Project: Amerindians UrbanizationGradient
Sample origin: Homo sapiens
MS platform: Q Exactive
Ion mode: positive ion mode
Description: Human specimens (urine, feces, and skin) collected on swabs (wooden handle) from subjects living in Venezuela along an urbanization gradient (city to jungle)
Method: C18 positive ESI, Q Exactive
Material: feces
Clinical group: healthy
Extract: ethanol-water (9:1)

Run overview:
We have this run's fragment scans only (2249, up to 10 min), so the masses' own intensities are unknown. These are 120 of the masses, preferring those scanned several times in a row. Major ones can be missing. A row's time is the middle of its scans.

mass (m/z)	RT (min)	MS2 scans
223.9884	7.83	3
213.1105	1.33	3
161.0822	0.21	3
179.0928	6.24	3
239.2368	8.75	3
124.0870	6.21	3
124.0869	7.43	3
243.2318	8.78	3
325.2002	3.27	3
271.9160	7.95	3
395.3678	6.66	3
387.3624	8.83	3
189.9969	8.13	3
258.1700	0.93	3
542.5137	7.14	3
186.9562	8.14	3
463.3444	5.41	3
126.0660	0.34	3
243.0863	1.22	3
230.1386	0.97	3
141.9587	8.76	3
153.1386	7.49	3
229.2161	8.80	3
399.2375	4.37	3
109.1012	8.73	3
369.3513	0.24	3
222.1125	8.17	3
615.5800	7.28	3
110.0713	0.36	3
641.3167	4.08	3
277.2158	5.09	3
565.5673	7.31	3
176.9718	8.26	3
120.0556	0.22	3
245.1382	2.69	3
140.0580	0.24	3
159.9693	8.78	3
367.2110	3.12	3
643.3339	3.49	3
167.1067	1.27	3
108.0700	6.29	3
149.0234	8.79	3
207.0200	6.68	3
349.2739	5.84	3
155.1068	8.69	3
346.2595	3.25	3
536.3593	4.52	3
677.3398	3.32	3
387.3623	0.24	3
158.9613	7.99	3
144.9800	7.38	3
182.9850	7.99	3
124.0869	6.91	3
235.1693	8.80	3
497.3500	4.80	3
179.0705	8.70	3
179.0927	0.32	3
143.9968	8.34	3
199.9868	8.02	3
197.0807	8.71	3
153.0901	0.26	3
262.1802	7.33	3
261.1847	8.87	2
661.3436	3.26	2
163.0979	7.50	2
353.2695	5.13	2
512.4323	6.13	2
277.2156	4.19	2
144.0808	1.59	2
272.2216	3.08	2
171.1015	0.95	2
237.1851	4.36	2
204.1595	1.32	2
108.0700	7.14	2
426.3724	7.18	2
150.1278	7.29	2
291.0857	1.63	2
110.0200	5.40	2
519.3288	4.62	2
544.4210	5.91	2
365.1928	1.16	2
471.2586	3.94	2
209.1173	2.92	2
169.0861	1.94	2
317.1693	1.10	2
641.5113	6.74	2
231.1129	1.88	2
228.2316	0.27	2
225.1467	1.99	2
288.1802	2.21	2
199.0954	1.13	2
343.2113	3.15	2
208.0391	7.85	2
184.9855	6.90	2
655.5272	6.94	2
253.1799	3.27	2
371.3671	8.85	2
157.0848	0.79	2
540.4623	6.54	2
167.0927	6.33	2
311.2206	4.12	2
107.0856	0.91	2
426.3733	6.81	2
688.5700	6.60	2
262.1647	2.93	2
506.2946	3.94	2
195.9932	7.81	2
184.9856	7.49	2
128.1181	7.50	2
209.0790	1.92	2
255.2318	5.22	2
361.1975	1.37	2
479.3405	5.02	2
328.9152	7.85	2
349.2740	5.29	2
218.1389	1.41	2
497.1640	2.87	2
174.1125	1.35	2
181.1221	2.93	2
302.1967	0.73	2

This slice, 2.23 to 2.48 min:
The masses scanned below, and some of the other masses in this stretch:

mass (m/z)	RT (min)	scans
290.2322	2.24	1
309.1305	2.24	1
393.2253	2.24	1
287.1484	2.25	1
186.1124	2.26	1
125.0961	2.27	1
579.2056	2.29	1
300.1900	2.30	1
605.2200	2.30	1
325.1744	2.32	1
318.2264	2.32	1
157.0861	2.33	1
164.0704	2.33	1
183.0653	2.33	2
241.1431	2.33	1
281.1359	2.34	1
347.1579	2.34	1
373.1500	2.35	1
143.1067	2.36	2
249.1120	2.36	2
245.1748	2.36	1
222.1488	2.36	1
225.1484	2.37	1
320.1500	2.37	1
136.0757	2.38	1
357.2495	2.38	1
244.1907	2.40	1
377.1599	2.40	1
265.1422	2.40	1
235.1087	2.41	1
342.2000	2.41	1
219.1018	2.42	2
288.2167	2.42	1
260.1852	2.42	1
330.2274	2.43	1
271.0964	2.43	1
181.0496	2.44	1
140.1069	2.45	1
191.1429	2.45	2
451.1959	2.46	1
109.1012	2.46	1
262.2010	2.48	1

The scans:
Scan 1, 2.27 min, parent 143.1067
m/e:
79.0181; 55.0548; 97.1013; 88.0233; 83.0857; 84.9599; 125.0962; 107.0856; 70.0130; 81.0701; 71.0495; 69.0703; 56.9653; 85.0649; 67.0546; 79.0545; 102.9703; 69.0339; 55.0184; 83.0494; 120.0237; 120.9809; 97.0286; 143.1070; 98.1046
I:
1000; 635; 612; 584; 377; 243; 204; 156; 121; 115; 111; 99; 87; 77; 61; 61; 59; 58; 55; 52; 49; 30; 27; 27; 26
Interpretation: Composition C8H15O2+; not identified further. Possibly formed in the source. Estimated probability 1.00.
Peak assignments: 55.0184 = C3H3O+ loss of C5H12O; 55.0548 = C4H7+ loss of C4H8O2; 67.0546 = C5H7+ loss of C3H8O2; 69.0339 = C4H5O+ loss of C4H10O; 69.0703 = C5H9+ loss of C3H6O2; 71.0495 = C4H7O+ loss of C4H8O; 79.0545 = C6H7+; 81.0701 = C6H9+ loss of C2H6O2; 83.0494 = C5H7O+ loss of C3H8O; 83.0857 = C6H11+ loss of C2H4O2; 85.0649 = C5H9O+ loss of C3H6O; 97.1013 = C7H13+ loss of CH2O2; 107.0856 = C8H11+ loss of 2 H2O; 125.0962 = C8H13O+ loss of H2O; 143.1070 = precursor

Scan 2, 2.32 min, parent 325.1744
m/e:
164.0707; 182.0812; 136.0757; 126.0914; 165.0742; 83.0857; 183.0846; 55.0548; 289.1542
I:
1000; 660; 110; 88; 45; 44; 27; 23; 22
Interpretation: Best ion formula, uncertain: C16H25N2O5+. The call may need more than this one scan. Estimated probability 0.52.
Peak assignments: 83.0857 = C6H11+; 126.0914 = C7H12NO+ loss of C9H13NO4; 136.0757 = C8H10NO+ loss of C8H15NO4; 164.0707 = C9H10NO2+ loss of C7H15NO3; 182.0812 = C9H12NO3+ loss of C7H13NO2

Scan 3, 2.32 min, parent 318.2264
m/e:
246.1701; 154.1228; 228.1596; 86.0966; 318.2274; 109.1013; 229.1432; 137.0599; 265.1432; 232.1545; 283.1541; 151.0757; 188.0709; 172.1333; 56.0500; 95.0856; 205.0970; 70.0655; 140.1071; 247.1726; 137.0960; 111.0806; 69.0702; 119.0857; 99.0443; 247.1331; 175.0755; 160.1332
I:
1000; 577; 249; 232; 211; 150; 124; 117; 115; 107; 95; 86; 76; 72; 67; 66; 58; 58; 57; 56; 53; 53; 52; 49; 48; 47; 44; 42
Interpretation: A weak lead: CAR 9:0;O, C16H31NO5, [M+H]+. This scan alone may not settle the call. Estimated probability 0.76.
Peak assignments: 56.0500 = C3H6N+; 69.0702 = C5H9+; 70.0655 = C4H8N+; 86.0966 = C5H12N+; 95.0856 = C7H11+; 99.0443 = C5H7O2+; 109.1013 = C8H13+; 111.0806 = C7H11O+; 119.0857 = C9H11+; 137.0599 = C8H9O2+; 137.0960 = C9H13O+; 140.1071 = C8H14NO+ loss of C8H18O4; 151.0757 = C9H11O2+; 154.1228 = C9H16NO+ loss of C7H16O4; 160.1332 = C8H18NO2+ loss of C8H14O3; 172.1333 = C9H18NO2+ loss of C7H14O3; 228.1596 = C12H22NO3+ loss of C4H10O2; 229.1432 = C12H21O4+ loss of C4H11NO; 232.1545 = C11H22NO4+ loss of C5H10O; 246.1701 = C12H24NO4+ loss of C4H8O; 318.2274 = precursor

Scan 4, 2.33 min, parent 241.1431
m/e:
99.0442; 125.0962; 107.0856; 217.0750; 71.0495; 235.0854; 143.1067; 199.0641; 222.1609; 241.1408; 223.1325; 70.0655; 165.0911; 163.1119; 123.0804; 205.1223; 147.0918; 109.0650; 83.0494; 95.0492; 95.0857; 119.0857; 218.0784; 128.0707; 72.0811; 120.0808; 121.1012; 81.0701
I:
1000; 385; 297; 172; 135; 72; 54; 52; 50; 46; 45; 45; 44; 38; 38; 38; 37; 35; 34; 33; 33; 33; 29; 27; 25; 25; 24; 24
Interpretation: Ion C13H21O4+, likely [M+H]+ of C13H20O4; structure open. Estimated probability 0.82.
Peak assignments: 71.0495 = C4H7O+ loss of C9H14O3; 99.0442 = C5H7O2+ loss of C8H14O2; 107.0856 = C8H11+ loss of C5H10O4; 125.0962 = C8H13O+ loss of C5H8O3; 143.1067 = C8H15O2+ loss of C5H6O2; 165.0911 = C10H13O2+ loss of C3H8O2; 223.1325 = C13H19O3+ loss of H2O; 241.1408 = precursor
Ranked candidates for C13H20O4 [M+H]+: 6,6-dimethylundecane-2,5,7,10-tetrone, CC(=O)CCC(=O)C(C)(C)C(=O)CCC(C)=O (in silico), p=13%; tridecane-2,5,9,12-tetrone, CC(=O)CCC(=O)CCCC(=O)CCC(C)=O, p=8%; CC12CCC3(OO1)C(C)(C)CCC(=O)C3(C)O2, p=3%; none of these, p=76%

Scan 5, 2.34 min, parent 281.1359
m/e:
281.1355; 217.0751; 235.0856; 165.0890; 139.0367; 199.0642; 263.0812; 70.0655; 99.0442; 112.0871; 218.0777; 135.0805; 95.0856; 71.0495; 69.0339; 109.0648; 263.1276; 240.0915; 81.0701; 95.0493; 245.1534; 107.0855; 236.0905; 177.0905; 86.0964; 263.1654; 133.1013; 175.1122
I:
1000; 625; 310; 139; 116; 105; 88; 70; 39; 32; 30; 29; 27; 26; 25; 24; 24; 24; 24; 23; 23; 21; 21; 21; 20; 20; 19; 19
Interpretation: Small ions: 99.0442 C5H7O2+, 70.0655 C4H8N+.

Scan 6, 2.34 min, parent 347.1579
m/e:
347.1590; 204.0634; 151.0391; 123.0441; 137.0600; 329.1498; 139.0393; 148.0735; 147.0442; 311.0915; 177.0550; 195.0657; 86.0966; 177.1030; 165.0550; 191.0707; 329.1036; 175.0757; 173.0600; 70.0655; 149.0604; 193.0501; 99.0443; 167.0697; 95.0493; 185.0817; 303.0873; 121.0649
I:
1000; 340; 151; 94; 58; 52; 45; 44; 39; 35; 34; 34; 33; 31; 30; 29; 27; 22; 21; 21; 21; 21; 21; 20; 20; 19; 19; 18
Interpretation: Best ion formula, uncertain: C16H24N2NaO5+. Estimated probability 0.53.
Peak assignments: 70.0655 = C4H8N+; 86.0966 = C5H12N+; 95.0493 = C6H7O+; 99.0443 = C5H7O2+; 121.0649 = C8H9O+; 123.0441 = C7H7O2+; 137.0600 = C8H9O2+; 139.0393 = C7H7O3+; 147.0442 = C9H7O2+; 148.0735 = C7H11NNaO+ loss of C9H13NO4; 149.0604 = C9H9O2+ loss of C7H15N2NaO3; 151.0391 = C8H7O3+ loss of C8H17N2NaO2; 165.0550 = C9H9O3+ loss of C7H15N2NaO2; 167.0697 = C9H11O3+ loss of C7H13N2NaO2; 173.0600 = C11H9O2+; 175.0757 = C11H11O2+ loss of C5H13N2NaO3; 177.0550 = C10H9O3+ loss of C6H15N2NaO2; 177.1030 = C10H13N2O+ loss of C6H11NaO4; 185.0817 = C9H13O4+ loss of C7H11N2NaO; 191.0707 = C11H11O3+ loss of C5H13N2NaO2; 193.0501 = C10H9O4+ loss of C6H15N2NaO; 195.0657 = C10H11O4+ loss of C6H13N2NaO; 204.0634 = C9H11NNaO3+ loss of C7H13NO2; 347.1590 = precursor

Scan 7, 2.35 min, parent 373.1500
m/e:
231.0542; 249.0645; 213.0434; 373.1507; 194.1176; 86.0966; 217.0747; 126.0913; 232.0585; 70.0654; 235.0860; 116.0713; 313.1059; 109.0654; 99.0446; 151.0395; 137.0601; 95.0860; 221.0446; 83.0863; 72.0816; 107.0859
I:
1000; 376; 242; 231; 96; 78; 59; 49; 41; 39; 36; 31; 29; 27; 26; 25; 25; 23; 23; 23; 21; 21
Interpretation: Reads as metal adduct ion. Estimated probability 0.73.

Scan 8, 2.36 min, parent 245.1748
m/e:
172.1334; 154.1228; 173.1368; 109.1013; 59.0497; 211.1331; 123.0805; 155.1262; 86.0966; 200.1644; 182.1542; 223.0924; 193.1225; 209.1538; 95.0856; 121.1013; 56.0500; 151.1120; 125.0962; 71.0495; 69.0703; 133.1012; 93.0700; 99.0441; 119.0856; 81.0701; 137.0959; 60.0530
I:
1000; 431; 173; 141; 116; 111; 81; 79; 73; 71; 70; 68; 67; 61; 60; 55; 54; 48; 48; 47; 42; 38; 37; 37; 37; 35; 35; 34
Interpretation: Composition C13H25O4+; not identified further. This scan alone may not settle the call. Some main peaks are unassigned, so the spectrum may be mixed.

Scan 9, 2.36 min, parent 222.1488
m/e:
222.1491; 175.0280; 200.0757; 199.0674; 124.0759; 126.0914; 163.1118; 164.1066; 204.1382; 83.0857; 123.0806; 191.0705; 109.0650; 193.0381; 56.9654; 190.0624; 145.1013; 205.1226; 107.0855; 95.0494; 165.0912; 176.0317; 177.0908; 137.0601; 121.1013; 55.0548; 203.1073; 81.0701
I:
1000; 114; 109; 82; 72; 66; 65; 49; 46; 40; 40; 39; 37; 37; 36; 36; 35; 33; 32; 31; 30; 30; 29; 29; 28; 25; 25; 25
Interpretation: Best ion formula, uncertain: C13H20NO2+. Estimated probability 0.84.
Peak assignments: 55.0548 = C4H7+ loss of C9H13NO2; 81.0701 = C6H9+ loss of C7H11NO2; 83.0857 = C6H11+ loss of C7H9NO2; 95.0494 = C6H7O+ loss of C7H13NO; 107.0855 = C8H11+ loss of C5H9NO2; 109.0650 = C7H9O+ loss of C6H11NO; 123.0806 = C8H11O+ loss of C5H9NO; 124.0759 = C7H10NO+ loss of C6H10O; 126.0914 = C7H12NO+ loss of C6H8O; 137.0601 = C8H9O2+ loss of C5H11N; 145.1013 = C11H13+ loss of C2H7NO2; 163.1118 = C11H15O+ loss of C2H5NO; 164.1066 = C10H14NO+ loss of C3H6O; 165.0912 = C10H13O2+ loss of C3H7N; 177.0908 = C11H13O2+ loss of C2H7N; 204.1382 = C13H18NO+ loss of H2O; 205.1226 = C13H17O2+ loss of NH3; 222.1491 = precursor

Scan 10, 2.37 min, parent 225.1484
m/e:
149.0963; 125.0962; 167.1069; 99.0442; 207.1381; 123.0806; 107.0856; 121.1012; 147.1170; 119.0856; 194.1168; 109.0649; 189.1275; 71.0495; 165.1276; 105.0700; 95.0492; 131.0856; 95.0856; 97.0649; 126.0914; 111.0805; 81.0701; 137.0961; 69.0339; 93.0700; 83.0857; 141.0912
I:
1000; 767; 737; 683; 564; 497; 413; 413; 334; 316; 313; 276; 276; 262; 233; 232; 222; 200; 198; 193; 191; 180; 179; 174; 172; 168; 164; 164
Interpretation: Ion C13H21O3+, likely [M+H]+ of C13H20O3; structure open. Estimated probability 0.73.
Peak assignments: 69.0339 = C4H5O+ loss of C9H16O2; 71.0495 = C4H7O+ loss of C9H14O2; 81.0701 = C6H9+ loss of C7H12O3; 83.0857 = C6H11+ loss of C7H10O3; 93.0700 = C7H9+ loss of C6H12O3; 95.0492 = C6H7O+ loss of C7H14O2; 95.0856 = C7H11+ loss of C6H10O3; 97.0649 = C6H9O+ loss of C7H12O2; 99.0442 = C5H7O2+ loss of C8H14O; 105.0700 = C8H9+ loss of C5H12O3; 107.0856 = C8H11+ loss of C5H10O3; 109.0649 = C7H9O+ loss of C6H12O2; 111.0805 = C7H11O+ loss of C6H10O2; 119.0856 = C9H11+ loss of C4H10O3; 123.0806 = C8H11O+ loss of C5H10O2; 125.0962 = C8H13O+ loss of C5H8O2; 131.0856 = C10H11+; 137.0961 = C9H13O+ loss of C4H8O2; 141.0912 = C8H13O2+ loss of C5H8O; 147.1170 = C11H15+ loss of C2H6O3; 149.0963 = C10H13O+ loss of C3H8O2; 165.1276 = C11H17O+ loss of C2H4O2; 167.1069 = C10H15O2+ loss of C3H6O; 189.1275 = C13H17O+ loss of 2 H2O; 207.1381 = C13H19O2+ loss of H2O

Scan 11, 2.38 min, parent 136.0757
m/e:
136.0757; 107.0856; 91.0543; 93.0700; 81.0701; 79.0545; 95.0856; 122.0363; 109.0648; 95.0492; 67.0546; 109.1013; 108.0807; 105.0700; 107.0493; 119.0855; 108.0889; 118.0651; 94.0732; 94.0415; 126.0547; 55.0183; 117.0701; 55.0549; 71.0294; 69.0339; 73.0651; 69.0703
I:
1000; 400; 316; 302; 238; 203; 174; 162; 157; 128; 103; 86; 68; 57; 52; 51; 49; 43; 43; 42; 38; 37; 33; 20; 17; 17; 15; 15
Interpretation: Composition C8H10NO+; not identified further. Estimated probability 1.00.
Peak assignments: 55.0183 = C3H3O+ loss of C5H7N; 55.0549 = C4H7+ loss of C4H3NO; 67.0546 = C5H7+ loss of C3H3NO; 69.0339 = C4H5O+ loss of C4H5N; 79.0545 = C6H7+ loss of C2H3NO; 81.0701 = C6H9+ loss of C2HNO; 91.0543 = C7H7+ loss of CH3NO; 93.0700 = C7H9+ loss of HNCO; 94.0415 = C6H6O+•; 95.0492 = C6H7O+ loss of C2H3N; 107.0493 = C7H7O+ loss of CH3N; 108.0807 = C7H10N+ loss of CO; 109.0648 = C7H9O+ loss of HCN; 118.0651 = C8H8N+ loss of H2O; 136.0757 = precursor

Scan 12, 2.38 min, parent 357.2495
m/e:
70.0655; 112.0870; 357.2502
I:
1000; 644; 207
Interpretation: Tentative formulas, best first: C17H33N4O4+ 0.58. If right, neutral C17H32N4O4, [M+H]+. Under C17H33N4O4+: assigned ions: 112.0870 C5H10N3+, 70.0655 C4H8N+.

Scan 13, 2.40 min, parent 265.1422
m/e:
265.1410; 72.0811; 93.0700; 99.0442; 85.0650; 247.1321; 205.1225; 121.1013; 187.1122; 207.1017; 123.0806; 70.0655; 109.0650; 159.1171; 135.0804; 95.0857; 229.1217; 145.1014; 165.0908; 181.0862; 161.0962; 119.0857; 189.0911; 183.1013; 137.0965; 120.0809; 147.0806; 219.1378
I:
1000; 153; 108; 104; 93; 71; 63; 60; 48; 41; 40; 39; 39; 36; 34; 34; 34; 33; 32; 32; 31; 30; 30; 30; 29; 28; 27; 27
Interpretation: Losses from the precursor: H2O to 247.1321, 2 H2O to 229.1217, CH2O2 to 219.1378, C2H4O2 to 205.1225. Small ions: 159.1171 C12H15+, 145.1014 C11H13+, 137.0965 C9H13O+, 123.0806 C8H11O+, 120.0809 C8H10N+, 119.0857 C9H11+, 109.0650 C7H9O+, 99.0442 C5H7O2+, 95.0857 C7H11+, 93.0700 C7H9+, 85.0650 C5H9O+, 72.0811 C4H10N+, 70.0655 C4H8N+.

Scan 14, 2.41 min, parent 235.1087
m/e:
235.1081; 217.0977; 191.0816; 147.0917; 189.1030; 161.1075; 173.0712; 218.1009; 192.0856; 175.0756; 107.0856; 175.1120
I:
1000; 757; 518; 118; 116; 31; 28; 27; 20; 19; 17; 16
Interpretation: Ion C12H15N2O3+, likely [M+H]+ of C12H14N2O3; structure open. Estimated probability 0.84.
Peak assignments: 147.0917 = C9H11N2+ loss of C3H4O3; 161.1075 = C10H13N2+ loss of C2H2O3; 189.1030 = C11H13N2O+ loss of CH2O2; 191.0816 = C10H11N2O2+ loss of C2H4O; 217.0977 = C12H13N2O2+ loss of H2O; 235.1081 = precursor

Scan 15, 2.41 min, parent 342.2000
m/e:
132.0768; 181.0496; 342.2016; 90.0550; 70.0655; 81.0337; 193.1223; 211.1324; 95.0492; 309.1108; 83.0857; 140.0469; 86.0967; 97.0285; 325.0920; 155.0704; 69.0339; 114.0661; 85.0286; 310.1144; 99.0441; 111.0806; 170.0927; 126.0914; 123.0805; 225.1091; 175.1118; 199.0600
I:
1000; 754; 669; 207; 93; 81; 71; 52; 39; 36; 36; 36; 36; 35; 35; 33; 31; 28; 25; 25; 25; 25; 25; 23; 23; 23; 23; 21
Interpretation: Small ions: 90.0550 C3H8NO2+, 81.0337 C5H5O+, 70.0655 C4H8N+.

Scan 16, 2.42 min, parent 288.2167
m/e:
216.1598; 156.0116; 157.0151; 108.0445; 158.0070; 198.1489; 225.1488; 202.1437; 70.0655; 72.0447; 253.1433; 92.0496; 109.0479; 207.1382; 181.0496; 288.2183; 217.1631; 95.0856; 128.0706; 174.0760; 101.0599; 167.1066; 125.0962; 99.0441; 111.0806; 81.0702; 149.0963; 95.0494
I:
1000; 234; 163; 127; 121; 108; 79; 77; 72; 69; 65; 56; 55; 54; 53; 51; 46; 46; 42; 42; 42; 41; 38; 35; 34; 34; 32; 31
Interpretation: Best ion formula, uncertain: C15H30NO4+. This scan alone may not settle the call. Estimated probability 0.81.
Peak assignments: 70.0655 = C4H8N+; 72.0447 = C3H6NO+; 92.0496 = C6H6N+; 95.0856 = C7H11+ loss of C8H19NO4; 101.0599 = C5H9O2+ loss of C10H21NO2; 108.0445 = C6H6NO+; 128.0706 = C6H10NO2+ loss of C9H20O2; 174.0760 = C7H12NO4+ loss of C8H18; 198.1489 = C11H20NO2+ loss of C4H10O2; 202.1437 = C10H20NO3+ loss of C5H10O; 207.1382 = C13H19O2+; 216.1598 = C11H22NO3+ loss of C4H8O; 225.1488 = C13H21O3+; 288.2183 = precursor

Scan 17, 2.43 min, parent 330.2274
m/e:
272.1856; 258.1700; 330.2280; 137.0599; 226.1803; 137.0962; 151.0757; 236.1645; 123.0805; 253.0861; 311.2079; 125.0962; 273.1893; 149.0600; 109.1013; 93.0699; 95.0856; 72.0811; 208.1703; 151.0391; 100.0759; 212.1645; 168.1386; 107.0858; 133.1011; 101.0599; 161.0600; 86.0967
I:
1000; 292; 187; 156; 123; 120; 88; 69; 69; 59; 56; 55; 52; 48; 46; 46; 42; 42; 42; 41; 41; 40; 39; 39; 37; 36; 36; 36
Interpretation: Composition C17H32NO5+; not identified further. This scan alone may not settle the call. Estimated probability 0.90.
Peak assignments: 93.0699 = C7H9+; 95.0856 = C7H11+; 109.1013 = C8H13+; 123.0805 = C8H11O+; 125.0962 = C8H13O+; 137.0599 = C8H9O2+; 137.0962 = C9H13O+ loss of C8H19NO4; 149.0600 = C9H9O2+; 151.0391 = C8H7O3+; 151.0757 = C9H11O2+; 208.1703 = C13H22NO+ loss of C4H10O4; 226.1803 = C13H24NO2+ loss of C4H8O3; 236.1645 = C14H22NO2+; 258.1700 = C13H24NO4+ loss of C4H8O; 272.1856 = C14H26NO4+ loss of C3H6O; 330.2280 = precursor

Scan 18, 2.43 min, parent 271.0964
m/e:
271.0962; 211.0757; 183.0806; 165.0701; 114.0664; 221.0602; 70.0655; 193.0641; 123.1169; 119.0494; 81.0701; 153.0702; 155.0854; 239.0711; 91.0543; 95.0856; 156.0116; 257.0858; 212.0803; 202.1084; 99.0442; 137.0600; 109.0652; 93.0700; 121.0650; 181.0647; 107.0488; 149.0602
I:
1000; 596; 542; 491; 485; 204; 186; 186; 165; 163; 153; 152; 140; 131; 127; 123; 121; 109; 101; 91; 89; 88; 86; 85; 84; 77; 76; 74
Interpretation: Losses from the precursor: CH4O to 239.0711, C2H4O2 to 211.0757. Small ions: 155.0854 C12H11+, 121.0650 C8H9O+, 109.0652 C7H9O+, 99.0442 C5H7O2+, 93.0700 C7H9+, 91.0543 C7H7+, 81.0701 C6H9+, 70.0655 C4H8N+.

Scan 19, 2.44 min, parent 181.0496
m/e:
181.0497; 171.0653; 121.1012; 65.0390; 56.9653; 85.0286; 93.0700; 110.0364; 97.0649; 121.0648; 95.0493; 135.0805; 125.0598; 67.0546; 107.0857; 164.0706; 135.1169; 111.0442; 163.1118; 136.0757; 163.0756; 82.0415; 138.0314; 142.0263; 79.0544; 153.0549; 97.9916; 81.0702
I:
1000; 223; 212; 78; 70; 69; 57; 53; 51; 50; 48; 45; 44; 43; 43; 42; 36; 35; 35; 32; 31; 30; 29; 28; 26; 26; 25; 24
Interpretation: Tentatively Syringic acid, COc1cc(C(=O)O)cc(OC)c1O (C9H10O5, [M+H-H2O]+).

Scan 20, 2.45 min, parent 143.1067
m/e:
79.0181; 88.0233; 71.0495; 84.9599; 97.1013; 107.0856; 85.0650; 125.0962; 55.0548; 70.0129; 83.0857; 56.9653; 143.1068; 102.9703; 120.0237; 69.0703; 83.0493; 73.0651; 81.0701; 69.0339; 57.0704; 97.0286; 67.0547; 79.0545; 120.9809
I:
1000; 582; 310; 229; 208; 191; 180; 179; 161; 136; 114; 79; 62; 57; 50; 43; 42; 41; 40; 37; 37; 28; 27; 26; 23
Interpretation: Ion C8H15O2+, likely [M+H]+ of C8H14O2; structure open. Some main peaks are unassigned, so the spectrum may be mixed.

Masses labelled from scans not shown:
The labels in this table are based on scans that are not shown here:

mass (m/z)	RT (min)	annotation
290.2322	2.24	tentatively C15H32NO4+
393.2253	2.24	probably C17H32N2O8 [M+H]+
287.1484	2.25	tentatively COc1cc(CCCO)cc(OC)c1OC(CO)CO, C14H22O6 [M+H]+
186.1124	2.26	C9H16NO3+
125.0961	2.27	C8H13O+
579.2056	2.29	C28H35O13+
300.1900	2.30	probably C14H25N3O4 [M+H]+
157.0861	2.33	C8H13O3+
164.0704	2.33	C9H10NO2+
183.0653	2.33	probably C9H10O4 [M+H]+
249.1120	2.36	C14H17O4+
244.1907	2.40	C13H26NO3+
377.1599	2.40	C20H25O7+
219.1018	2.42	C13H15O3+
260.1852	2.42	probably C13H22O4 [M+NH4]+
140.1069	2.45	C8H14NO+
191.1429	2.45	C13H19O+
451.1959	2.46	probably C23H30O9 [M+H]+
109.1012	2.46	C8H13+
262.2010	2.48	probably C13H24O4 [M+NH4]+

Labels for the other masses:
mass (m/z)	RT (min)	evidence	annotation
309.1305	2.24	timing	probably [M+Na]+ of the molecule that gives 287.1484 (tentatively COc1cc(CCCO)cc(OC)c1OC(CO)CO)
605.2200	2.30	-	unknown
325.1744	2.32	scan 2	tentatively C16H25N2O5+
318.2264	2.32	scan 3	tentatively CAR 9:0;O, C16H31NO5 [M+H]+
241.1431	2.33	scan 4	probably C13H20O4 [M+H]+
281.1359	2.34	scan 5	unknown
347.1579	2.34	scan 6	tentatively C16H24N2NaO5+
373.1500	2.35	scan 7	probably a metal adduct ion
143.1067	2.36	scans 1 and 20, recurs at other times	probably C8H14O2 [M+H]+ (the spectrum may be mixed) (perhaps background, or a peak's tail)
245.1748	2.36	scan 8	probably C13H25O4+ (the spectrum may be mixed)
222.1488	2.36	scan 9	tentatively C13H20NO2+
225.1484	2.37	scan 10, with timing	probably [M+H-H2O]+ of the molecule that gives 260.1852 (C13H22O4)
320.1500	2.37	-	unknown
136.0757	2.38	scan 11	C8H10NO+
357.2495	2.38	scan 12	unknown
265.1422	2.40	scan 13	unknown
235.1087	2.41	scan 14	probably C12H14N2O3 [M+H]+
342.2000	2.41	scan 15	unknown
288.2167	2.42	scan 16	tentatively C15H30NO4+
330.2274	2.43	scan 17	probably C17H32NO5+
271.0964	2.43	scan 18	unknown
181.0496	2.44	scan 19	tentatively Syringic acid, C9H10O5 [M+H-H2O]+

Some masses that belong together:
- At 2.25 min, 2 masses probably come from one molecule, tentatively COc1cc(CCCO)cc(OC)c1OC(CO)CO (C14H22O6): 287.1484 [M+H]+ and 309.1305 [M+Na]+.
- At 2.42 min, 2 masses probably come from one molecule, C13H22O4: 260.1852 [M+NH4]+ and 225.1484 [M+H-H2O]+.